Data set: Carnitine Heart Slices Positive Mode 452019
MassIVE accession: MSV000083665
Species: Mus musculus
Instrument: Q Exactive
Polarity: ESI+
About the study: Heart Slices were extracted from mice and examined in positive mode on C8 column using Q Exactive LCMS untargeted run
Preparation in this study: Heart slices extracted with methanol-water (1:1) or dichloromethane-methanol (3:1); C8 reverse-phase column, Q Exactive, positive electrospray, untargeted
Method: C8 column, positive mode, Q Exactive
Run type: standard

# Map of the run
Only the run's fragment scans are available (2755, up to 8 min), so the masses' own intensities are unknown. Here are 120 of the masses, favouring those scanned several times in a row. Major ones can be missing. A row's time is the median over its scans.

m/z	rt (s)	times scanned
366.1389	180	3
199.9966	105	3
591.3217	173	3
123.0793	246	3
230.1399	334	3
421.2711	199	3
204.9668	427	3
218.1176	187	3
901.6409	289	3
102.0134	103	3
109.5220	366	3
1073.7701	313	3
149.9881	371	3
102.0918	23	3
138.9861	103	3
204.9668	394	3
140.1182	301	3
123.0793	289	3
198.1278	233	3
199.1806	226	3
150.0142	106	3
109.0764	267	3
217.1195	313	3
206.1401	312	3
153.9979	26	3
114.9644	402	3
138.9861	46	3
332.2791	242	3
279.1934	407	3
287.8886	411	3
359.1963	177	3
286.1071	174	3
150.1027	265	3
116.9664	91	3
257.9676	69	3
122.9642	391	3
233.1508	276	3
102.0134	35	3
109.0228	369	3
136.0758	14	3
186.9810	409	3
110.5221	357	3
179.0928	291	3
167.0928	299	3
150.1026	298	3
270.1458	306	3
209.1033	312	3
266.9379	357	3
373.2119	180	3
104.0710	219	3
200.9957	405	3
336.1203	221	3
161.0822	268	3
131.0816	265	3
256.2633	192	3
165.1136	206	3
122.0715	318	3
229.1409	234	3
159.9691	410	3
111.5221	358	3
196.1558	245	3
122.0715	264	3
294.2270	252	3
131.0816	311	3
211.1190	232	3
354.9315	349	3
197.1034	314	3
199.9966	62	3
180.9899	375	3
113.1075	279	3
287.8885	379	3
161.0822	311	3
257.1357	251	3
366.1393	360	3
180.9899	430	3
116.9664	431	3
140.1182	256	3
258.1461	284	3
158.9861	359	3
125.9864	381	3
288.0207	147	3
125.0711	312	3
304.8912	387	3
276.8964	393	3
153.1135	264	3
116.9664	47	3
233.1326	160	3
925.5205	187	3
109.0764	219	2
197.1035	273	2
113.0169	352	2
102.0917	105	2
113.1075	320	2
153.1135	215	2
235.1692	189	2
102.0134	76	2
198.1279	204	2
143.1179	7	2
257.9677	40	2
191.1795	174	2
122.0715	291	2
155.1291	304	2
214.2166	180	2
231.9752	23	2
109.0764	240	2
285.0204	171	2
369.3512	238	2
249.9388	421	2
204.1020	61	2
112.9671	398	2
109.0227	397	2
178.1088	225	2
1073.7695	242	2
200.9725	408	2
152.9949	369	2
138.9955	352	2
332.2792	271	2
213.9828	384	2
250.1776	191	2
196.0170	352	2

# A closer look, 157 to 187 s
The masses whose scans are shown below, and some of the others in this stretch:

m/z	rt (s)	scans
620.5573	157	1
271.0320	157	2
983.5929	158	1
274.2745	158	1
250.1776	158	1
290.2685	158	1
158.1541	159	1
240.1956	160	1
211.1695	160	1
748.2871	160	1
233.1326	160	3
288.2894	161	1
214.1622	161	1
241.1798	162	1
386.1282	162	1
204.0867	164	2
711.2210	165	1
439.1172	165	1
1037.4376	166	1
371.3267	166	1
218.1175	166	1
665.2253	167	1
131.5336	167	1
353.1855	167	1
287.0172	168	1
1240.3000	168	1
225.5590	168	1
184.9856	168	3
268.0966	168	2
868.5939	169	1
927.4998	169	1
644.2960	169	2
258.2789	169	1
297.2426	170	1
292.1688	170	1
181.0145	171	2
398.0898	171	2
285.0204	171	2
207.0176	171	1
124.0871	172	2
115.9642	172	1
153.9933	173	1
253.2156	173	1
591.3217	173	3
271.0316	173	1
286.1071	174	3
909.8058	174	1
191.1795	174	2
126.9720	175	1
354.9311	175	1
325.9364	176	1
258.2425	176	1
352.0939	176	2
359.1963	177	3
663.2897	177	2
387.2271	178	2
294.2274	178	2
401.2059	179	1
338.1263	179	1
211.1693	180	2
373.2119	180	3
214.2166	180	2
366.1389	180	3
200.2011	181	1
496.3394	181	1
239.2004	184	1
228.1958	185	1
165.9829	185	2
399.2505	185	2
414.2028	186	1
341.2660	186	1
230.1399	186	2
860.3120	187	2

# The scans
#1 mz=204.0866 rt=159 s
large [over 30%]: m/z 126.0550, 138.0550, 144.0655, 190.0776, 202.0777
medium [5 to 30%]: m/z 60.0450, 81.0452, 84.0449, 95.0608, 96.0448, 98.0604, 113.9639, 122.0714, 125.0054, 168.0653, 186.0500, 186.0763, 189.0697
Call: Losses from the precursor: H2O to 186.0763, C2H4O2 to 144.0655. Fragments with one fitting formula: 144.0655 C6H10NO3+, 138.0550 C7H8NO2+, 126.0550 C6H8NO2+, 122.0714 C6H8N3+, 98.0604 C5H8NO+, 96.0448 C5H6NO+, 95.0608 C5H7N2+, 84.0449 C4H6NO+, 81.0452 C4H5N2+. Formula: undetermined. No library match.

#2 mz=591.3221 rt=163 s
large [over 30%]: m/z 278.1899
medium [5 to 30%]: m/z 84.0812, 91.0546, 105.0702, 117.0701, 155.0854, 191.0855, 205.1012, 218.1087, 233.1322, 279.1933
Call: Best ion formula, uncertain: C38H43N2O4+. Confidence 0.71.
Annotated peaks:
- 84.0812 C5H10N+
- 91.0546 C7H7+
- 105.0702 C8H9+
- 117.0701 C9H9+
- 155.0854 C12H11+
- 191.0855 C15H11+
- 205.1012 C16H13+
- 233.1322 C18H17+
- 278.1899 C20H24N+

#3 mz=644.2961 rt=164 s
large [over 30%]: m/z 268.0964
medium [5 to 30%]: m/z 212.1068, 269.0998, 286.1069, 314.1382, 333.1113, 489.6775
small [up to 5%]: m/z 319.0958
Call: [2M+NH4]+ of C18H19NO4; best candidate, uncertain: Coumarin 314, CCOC(=O)c1cc2cc3c4c(c2oc1=O)CCCN4CCC3. This ion alone may not settle the call. Confidence 0.67.
Annotated peaks:
- 212.1068 C14H14NO+
- 268.0964 C16H14NO3+
- 286.1069 C16H16NO4+
- 314.1382 C18H20NO4+
- 319.0958 C20H15O4+

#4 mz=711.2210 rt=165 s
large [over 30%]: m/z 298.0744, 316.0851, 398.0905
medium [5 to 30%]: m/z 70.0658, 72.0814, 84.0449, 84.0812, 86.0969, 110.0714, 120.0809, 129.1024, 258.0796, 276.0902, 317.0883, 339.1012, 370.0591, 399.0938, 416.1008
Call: Fragments with one fitting formula: 129.1024 C6H13N2O+, 120.0809 C8H10N+, 110.0714 C5H8N3+, 86.0969 C5H12N+, 84.0812 C5H10N+, 84.0449 C4H6NO+. Formula: undetermined. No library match.

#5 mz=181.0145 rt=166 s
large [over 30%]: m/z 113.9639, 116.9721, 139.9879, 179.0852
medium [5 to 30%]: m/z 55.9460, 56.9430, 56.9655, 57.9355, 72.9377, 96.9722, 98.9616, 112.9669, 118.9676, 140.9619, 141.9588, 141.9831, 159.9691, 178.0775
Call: Likely inorganic or metal-containing ion. Confidence 0.80.

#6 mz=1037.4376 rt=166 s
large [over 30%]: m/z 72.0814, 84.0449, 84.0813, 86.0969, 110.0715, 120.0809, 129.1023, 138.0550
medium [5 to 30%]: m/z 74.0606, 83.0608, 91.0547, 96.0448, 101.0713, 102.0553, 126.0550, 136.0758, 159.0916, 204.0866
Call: Fragments with one fitting formula: 159.0916 C10H11N2+, 138.0550 C7H8NO2+, 136.0758 C8H10NO+, 129.1023 C6H13N2O+, 126.0550 C6H8NO2+, 120.0809 C8H10N+, 110.0715 C5H8N3+, 102.0553 C4H8NO2+, 101.0713 C4H9N2O+, 96.0448 C5H6NO+, 91.0547 C7H7+, 86.0969 C5H12N+, 84.0813 C5H10N+, 84.0449 C4H6NO+, 83.0608 C4H7N2+. Formula: undetermined. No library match.

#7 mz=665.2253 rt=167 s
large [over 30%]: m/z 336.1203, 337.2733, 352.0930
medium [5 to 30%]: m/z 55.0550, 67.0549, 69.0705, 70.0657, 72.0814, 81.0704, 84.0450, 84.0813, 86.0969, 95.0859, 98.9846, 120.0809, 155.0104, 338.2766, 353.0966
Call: Elutes with scan 3, and together they fit one molecule, C18H19NO4, as [2M+NH4]+ there and [2M+K]+ here. Without that clue: Fragments with one fitting formula: 120.0809 C8H10N+, 95.0859 C7H11+, 86.0969 C5H12N+, 84.0813 C5H10N+. Formula: undetermined. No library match.

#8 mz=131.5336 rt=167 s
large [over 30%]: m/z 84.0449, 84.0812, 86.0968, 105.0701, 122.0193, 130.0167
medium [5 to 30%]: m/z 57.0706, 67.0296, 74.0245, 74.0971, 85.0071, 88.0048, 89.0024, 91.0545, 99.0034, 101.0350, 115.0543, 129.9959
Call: Formula: undetermined. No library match.

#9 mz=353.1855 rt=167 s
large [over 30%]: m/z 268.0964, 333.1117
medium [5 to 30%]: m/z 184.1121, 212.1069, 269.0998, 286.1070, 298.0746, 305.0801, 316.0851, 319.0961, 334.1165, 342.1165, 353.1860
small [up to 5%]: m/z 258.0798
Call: Likely O=C(c1cc2cc3c4c(c2oc1=O)CCCN4CCC3)N1CCCCC1 (C21H24N2O3, [M+H]+). Much of the strong signal is not assigned to this ion.

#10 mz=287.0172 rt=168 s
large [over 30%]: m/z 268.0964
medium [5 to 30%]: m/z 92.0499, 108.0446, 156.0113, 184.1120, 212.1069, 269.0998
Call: Fragments with one fitting formula: 108.0446 C6H6NO+. Formula: undetermined. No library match.

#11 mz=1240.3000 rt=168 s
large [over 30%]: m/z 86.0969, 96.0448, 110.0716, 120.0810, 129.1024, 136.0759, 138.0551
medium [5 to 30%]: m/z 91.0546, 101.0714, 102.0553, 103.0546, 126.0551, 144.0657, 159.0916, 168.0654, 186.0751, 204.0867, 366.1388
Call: Fragments with one fitting formula: 168.0654 C8H10NO3+, 159.0916 C10H11N2+, 144.0657 C6H10NO3+, 138.0551 C7H8NO2+, 136.0759 C8H10NO+, 129.1024 C6H13N2O+, 126.0551 C6H8NO2+, 120.0810 C8H10N+, 110.0716 C5H8N3+, 103.0546 C8H7+, 102.0553 C4H8NO2+, 101.0714 C4H9N2O+, 96.0448 C5H6NO+, 91.0546 C7H7+, 86.0969 C5H12N+. Formula: undetermined. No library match.

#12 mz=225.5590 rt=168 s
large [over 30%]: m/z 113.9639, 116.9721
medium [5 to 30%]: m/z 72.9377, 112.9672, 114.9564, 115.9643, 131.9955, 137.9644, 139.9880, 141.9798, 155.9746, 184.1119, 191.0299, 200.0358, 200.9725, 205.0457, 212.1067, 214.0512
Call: Likely inorganic or metal-containing ion. Confidence 0.80.

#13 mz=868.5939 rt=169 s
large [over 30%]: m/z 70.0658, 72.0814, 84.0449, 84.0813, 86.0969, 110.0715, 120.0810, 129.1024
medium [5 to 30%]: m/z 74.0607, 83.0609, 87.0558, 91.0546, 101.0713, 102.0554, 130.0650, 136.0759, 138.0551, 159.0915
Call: Fragments with one fitting formula: 159.0915 C10H11N2+, 138.0551 C7H8NO2+, 136.0759 C8H10NO+, 130.0650 C9H8N+, 129.1024 C6H13N2O+, 120.0810 C8H10N+, 110.0715 C5H8N3+, 102.0554 C4H8NO2+, 101.0713 C4H9N2O+, 91.0546 C7H7+, 87.0558 C3H7N2O+, 86.0969 C5H12N+. Formula: undetermined. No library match.

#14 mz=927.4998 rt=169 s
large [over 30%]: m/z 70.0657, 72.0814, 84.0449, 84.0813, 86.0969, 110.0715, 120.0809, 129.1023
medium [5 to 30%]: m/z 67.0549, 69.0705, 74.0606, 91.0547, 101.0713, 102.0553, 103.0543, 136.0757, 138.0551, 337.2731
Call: Fragments with one fitting formula: 138.0551 C7H8NO2+, 136.0757 C8H10NO+, 129.1023 C6H13N2O+, 120.0809 C8H10N+, 110.0715 C5H8N3+, 103.0543 C8H7+, 102.0553 C4H8NO2+, 101.0713 C4H9N2O+, 91.0547 C7H7+, 86.0969 C5H12N+, 84.0813 C5H10N+, 84.0449 C4H6NO+. Formula: undetermined. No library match.

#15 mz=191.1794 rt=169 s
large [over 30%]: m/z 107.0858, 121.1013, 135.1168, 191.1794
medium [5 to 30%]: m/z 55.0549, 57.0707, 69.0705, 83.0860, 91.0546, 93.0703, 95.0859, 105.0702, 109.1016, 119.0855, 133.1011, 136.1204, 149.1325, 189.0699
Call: Composition C14H23+; not identified further. Confidence 1.00.
Annotated peaks:
- 55.0549 C4H7+ (C10H16 lost)
- 57.0707 C4H9+ (C10H14 lost)
- 69.0705 C5H9+ (C9H14 lost)
- 83.0860 C6H11+ (C8H12 lost)
- 91.0546 C7H7+ (C7H16 lost)
- 93.0703 C7H9+ (C7H14 lost)
- 95.0859 C7H11+ (C7H12 lost)
- 105.0702 C8H9+ (C6H14 lost)
- 107.0858 C8H11+ (C6H12 lost)
- 109.1016 C8H13+ (C6H10 lost)
- 119.0855 C9H11+ (C5H12 lost)
- 121.1013 C9H13+ (C5H10 lost)
- 133.1011 C10H13+ (C4H10 lost)
- 135.1168 C10H15+ (C4H8 lost)
- 149.1325 C11H17+ (C3H6 lost)
- 191.1794 precursor

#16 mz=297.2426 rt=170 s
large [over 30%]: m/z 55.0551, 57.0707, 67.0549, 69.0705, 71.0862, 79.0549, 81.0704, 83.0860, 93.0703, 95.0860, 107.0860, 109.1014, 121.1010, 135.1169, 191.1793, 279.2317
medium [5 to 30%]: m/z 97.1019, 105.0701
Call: Composition C18H33O3+; not identified further. Confidence 1.00.
Annotated peaks:
- 55.0551 C4H7+
- 57.0707 C4H9+
- 67.0549 C5H7+
- 69.0705 C5H9+
- 71.0862 C5H11+
- 79.0549 C6H7+
- 81.0704 C6H9+
- 83.0860 C6H11+
- 93.0703 C7H9+
- 95.0860 C7H11+
- 97.1019 C7H13+
- 105.0701 C8H9+
- 107.0860 C8H11+ (C10H22O3 lost)
- 109.1014 C8H13+ (C10H20O3 lost)
- 121.1010 C9H13+ (C9H20O3 lost)
- 135.1169 C10H15+ (C8H18O3 lost)
- 191.1793 C14H23+ (C4H10O3 lost)
- 279.2317 C18H31O2+ (H2O lost)

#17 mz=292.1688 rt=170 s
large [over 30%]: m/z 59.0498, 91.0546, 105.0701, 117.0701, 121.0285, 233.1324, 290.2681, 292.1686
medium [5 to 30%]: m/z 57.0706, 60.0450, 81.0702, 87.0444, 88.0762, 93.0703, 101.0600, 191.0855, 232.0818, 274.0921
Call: Fragments with one fitting formula: 117.0701 C9H9+, 105.0701 C8H9+, 101.0600 C5H9O2+, 93.0703 C7H9+, 91.0546 C7H7+, 87.0444 C4H7O2+, 81.0702 C6H9+. Formula: undetermined. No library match.

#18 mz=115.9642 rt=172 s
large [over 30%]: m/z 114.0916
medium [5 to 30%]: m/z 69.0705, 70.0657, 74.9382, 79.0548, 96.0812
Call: Formula: undetermined. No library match.

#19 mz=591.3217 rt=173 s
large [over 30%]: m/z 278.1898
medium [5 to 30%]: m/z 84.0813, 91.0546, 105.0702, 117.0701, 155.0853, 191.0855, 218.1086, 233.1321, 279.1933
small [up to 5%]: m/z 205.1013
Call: Best ion formula, uncertain: C38H43N2O4+. Confidence 0.71.
Annotated peaks:
- 84.0813 C5H10N+
- 91.0546 C7H7+
- 105.0702 C8H9+
- 117.0701 C9H9+
- 155.0853 C12H11+
- 191.0855 C15H11+
- 205.1013 C16H13+
- 233.1321 C18H17+
- 278.1898 C20H24N+

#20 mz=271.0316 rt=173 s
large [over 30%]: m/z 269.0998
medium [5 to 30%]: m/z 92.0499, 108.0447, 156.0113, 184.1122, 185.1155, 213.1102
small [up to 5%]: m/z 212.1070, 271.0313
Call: Composition C9H11N4O2S2+; not identified further. Much of the strong signal is not assigned to this ion.

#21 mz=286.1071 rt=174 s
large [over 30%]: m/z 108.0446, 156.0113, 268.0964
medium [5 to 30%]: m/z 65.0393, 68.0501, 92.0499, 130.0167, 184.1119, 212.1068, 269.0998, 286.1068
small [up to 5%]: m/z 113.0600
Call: Tentatively Coumarin 343, O=C(O)c1cc2cc3c4c(c2oc1=O)CCCN4CCC3 or a related isomer (C16H15NO4, [M+H]+). Confidence 0.50.
Annotated peaks:
- 65.0393 C5H5+
- 68.0501 C4H6N+
- 92.0499 C6H6N+ (C10H10O4 lost)
- 108.0446 C6H6NO+ (C10H10O3 lost)
- 113.0600 C6H9O2+ (C10H7NO2 lost)
- 184.1119 C13H14N+ (C3H2O4 lost)
- 212.1068 C14H14NO+ (C2H2O3 lost)
- 268.0964 C16H14NO3+ (H2O lost)
- 286.1068 precursor
Candidates for C16H15NO4 [M+H]+, with the chance of each:
- Coumarin 343, O=C(O)c1cc2cc3c4c(c2oc1=O)CCCN4CCC3, p=42%
- none of these, p=58%

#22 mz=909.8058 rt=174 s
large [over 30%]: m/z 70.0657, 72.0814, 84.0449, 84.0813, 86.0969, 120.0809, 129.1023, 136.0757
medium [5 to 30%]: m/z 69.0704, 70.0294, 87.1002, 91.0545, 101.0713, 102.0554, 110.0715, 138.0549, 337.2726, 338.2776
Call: Fragments with one fitting formula: 138.0549 C7H8NO2+, 136.0757 C8H10NO+, 129.1023 C6H13N2O+, 120.0809 C8H10N+, 110.0715 C5H8N3+, 102.0554 C4H8NO2+, 101.0713 C4H9N2O+, 91.0545 C7H7+, 86.0969 C5H12N+, 84.0813 C5H10N+, 84.0449 C4H6NO+. Formula: undetermined. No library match.

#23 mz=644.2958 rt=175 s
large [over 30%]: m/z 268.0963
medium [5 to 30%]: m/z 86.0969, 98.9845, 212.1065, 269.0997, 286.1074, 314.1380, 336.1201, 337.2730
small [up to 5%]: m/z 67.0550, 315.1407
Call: Likely Coumarin 314, CCOC(=O)c1cc2cc3c4c(c2oc1=O)CCCN4CCC3 (C18H19NO4, [2M+NH4]+). This ion alone may not settle the call. Confidence 0.79.
Annotated peaks:
- 67.0550 C5H7+
- 86.0969 C5H12N+
- 212.1065 C14H14NO+
- 268.0963 C16H14NO3+ from *C(=O)c1cc2cc3c4c(c2oc1=O)CCCN4CCC3
- 286.1074 C16H16NO4+ from *OC(=O)c1cc2cc3c4c(c2oc1=O)CCCN4CCC3
- 314.1380 C18H20NO4+

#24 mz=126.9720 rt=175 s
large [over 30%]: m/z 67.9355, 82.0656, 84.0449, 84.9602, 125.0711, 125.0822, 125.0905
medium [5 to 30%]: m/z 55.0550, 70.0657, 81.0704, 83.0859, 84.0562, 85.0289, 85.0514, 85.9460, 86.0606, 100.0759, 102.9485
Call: Formula: undetermined. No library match.

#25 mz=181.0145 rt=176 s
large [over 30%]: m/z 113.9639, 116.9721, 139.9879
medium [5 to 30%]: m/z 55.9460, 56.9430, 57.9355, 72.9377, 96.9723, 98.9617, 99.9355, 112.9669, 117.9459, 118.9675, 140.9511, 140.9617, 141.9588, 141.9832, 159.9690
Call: Likely inorganic or metal-containing ion. Confidence 0.80.

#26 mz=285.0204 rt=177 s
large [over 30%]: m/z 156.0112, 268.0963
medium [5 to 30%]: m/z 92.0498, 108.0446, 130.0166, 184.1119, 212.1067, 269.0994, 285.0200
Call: Composition C10H10ClN4O2S+; not identified further. Much of the strong signal is not assigned to this ion.

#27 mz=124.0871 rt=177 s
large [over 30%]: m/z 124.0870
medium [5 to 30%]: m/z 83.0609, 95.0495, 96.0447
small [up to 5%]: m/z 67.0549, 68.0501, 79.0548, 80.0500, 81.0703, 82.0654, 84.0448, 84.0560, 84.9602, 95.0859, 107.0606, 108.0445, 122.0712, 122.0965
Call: Composition C6H10N3+; not identified further. May be an in-source fragment.

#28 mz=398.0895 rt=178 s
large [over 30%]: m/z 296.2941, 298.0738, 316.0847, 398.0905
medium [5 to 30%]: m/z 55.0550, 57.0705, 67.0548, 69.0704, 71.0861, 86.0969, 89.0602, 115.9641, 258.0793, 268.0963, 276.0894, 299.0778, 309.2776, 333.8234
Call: Fragments with one fitting formula: 89.0602 C4H9O2+, 86.0969 C5H12N+. Formula: undetermined. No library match.

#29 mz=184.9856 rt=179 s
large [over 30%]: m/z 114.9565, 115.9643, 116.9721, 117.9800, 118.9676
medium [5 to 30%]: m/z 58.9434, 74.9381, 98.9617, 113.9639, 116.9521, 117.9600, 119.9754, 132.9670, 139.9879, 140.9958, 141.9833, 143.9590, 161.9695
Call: Likely inorganic or metal-containing ion. Confidence 0.80.

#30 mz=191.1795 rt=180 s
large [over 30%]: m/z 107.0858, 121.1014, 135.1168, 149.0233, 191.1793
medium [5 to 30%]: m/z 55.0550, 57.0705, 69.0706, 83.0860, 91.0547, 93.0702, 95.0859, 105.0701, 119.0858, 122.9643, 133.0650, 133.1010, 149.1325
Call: Composition C14H23+; not identified further. Confidence 1.00.
Annotated peaks:
- 55.0550 C4H7+ (C10H16 lost)
- 57.0705 C4H9+ (C10H14 lost)
- 69.0706 C5H9+ (C9H14 lost)
- 83.0860 C6H11+ (C8H12 lost)
- 91.0547 C7H7+ (C7H16 lost)
- 93.0702 C7H9+ (C7H14 lost)
- 95.0859 C7H11+ (C7H12 lost)
- 105.0701 C8H9+ (C6H14 lost)
- 107.0858 C8H11+ (C6H12 lost)
- 119.0858 C9H11+ (C5H12 lost)
- 121.1014 C9H13+ (C5H10 lost)
- 133.1010 C10H13+ (C4H10 lost)
- 135.1168 C10H15+ (C4H8 lost)
- 149.1325 C11H17+ (C3H6 lost)
- 191.1793 precursor

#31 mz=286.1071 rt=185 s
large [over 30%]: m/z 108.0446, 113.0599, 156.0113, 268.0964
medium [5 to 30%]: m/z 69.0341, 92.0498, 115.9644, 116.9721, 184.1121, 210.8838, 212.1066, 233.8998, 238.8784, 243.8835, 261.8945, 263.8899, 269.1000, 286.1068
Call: Tentatively Coumarin 343, O=C(O)c1cc2cc3c4c(c2oc1=O)CCCN4CCC3 or a related isomer (C16H15NO4, [M+H]+). Confidence 0.50.
Annotated peaks:
- 69.0341 C4H5O+
- 92.0498 C6H6N+ (C10H10O4 lost)
- 108.0446 C6H6NO+ (C10H10O3 lost)
- 113.0599 C6H9O2+ (C10H7NO2 lost)
- 184.1121 C13H14N+ (C3H2O4 lost)
- 212.1066 C14H14NO+ (C2H2O3 lost)
- 268.0964 C16H14NO3+ (H2O lost)
- 286.1068 precursor
Candidates for C16H15NO4 [M+H]+, with the chance of each:
- Coumarin 343, O=C(O)c1cc2cc3c4c(c2oc1=O)CCCN4CCC3, p=42%
- none of these, p=58%

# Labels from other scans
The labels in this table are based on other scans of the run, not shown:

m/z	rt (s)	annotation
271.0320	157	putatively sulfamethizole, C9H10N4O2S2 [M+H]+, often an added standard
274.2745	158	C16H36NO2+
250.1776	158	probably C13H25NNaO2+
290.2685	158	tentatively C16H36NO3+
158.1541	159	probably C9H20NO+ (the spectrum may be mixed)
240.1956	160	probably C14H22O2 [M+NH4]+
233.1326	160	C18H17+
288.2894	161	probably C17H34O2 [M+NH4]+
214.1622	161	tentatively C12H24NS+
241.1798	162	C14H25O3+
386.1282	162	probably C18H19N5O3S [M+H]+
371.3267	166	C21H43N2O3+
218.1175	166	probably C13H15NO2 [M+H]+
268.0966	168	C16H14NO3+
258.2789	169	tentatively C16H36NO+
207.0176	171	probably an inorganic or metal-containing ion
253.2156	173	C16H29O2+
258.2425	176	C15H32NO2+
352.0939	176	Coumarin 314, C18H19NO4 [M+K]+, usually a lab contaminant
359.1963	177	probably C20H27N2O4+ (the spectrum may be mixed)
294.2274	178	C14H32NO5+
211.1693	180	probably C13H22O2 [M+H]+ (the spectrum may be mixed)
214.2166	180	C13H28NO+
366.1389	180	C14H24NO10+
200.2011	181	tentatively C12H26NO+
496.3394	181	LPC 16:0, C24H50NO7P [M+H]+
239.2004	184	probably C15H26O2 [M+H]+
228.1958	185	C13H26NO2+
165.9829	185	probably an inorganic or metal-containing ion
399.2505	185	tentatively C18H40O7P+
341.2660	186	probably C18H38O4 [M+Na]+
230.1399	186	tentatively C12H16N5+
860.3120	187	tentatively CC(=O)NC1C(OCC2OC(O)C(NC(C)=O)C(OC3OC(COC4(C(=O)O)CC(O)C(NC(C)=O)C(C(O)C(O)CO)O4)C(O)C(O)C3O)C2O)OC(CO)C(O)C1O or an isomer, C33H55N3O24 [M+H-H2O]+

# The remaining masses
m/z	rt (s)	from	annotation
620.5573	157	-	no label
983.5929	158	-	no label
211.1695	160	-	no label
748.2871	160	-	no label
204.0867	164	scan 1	no label
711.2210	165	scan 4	no label
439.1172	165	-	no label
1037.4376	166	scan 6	no label
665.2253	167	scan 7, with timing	probably [2M+K]+ of the molecule that gives 644.2960 (likely Coumarin 314), usually a lab contaminant
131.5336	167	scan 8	no label
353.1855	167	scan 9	likely O=C(c1cc2cc3c4c(c2oc1=O)CCCN4CCC3)N1CCCCC1, C21H24N2O3 [M+H]+ (the spectrum may be mixed)
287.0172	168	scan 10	no label
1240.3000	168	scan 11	no label
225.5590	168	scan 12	probably an inorganic or metal-containing ion
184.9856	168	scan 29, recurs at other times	probably an inorganic or metal-containing ion (perhaps background, or a peak's tail)
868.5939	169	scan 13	no label
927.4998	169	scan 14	no label
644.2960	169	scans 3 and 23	likely Coumarin 314, C18H19NO4 [2M+NH4]+, usually a lab contaminant
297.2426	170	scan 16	C18H33O3+
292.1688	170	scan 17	no label
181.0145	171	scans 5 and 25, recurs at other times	probably an inorganic or metal-containing ion (perhaps background, or a peak's tail)
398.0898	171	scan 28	no label
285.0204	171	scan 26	probably C10H10ClN4O2S+ (the spectrum may be mixed)
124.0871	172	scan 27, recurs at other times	probably C6H10N3+ (perhaps background, or a peak's tail)
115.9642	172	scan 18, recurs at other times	no label (perhaps background, or a peak's tail)
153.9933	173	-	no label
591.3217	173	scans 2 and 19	tentatively C38H43N2O4+
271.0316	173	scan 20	probably C9H11N4O2S2+ (the spectrum may be mixed)
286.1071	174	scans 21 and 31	tentatively Coumarin 343 or an isomer, C16H15NO4 [M+H]+, usually a lab contaminant
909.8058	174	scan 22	no label
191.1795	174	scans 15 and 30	C14H23+
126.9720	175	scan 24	no label
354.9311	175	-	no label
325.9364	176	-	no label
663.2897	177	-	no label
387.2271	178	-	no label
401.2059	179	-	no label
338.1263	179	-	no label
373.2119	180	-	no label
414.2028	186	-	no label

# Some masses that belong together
- At 169 s, 2 masses probably come from one molecule, likely Coumarin 314 (C18H19NO4), usually a lab contaminant: 644.2960 [2M+NH4]+ and 665.2253 [2M+K]+.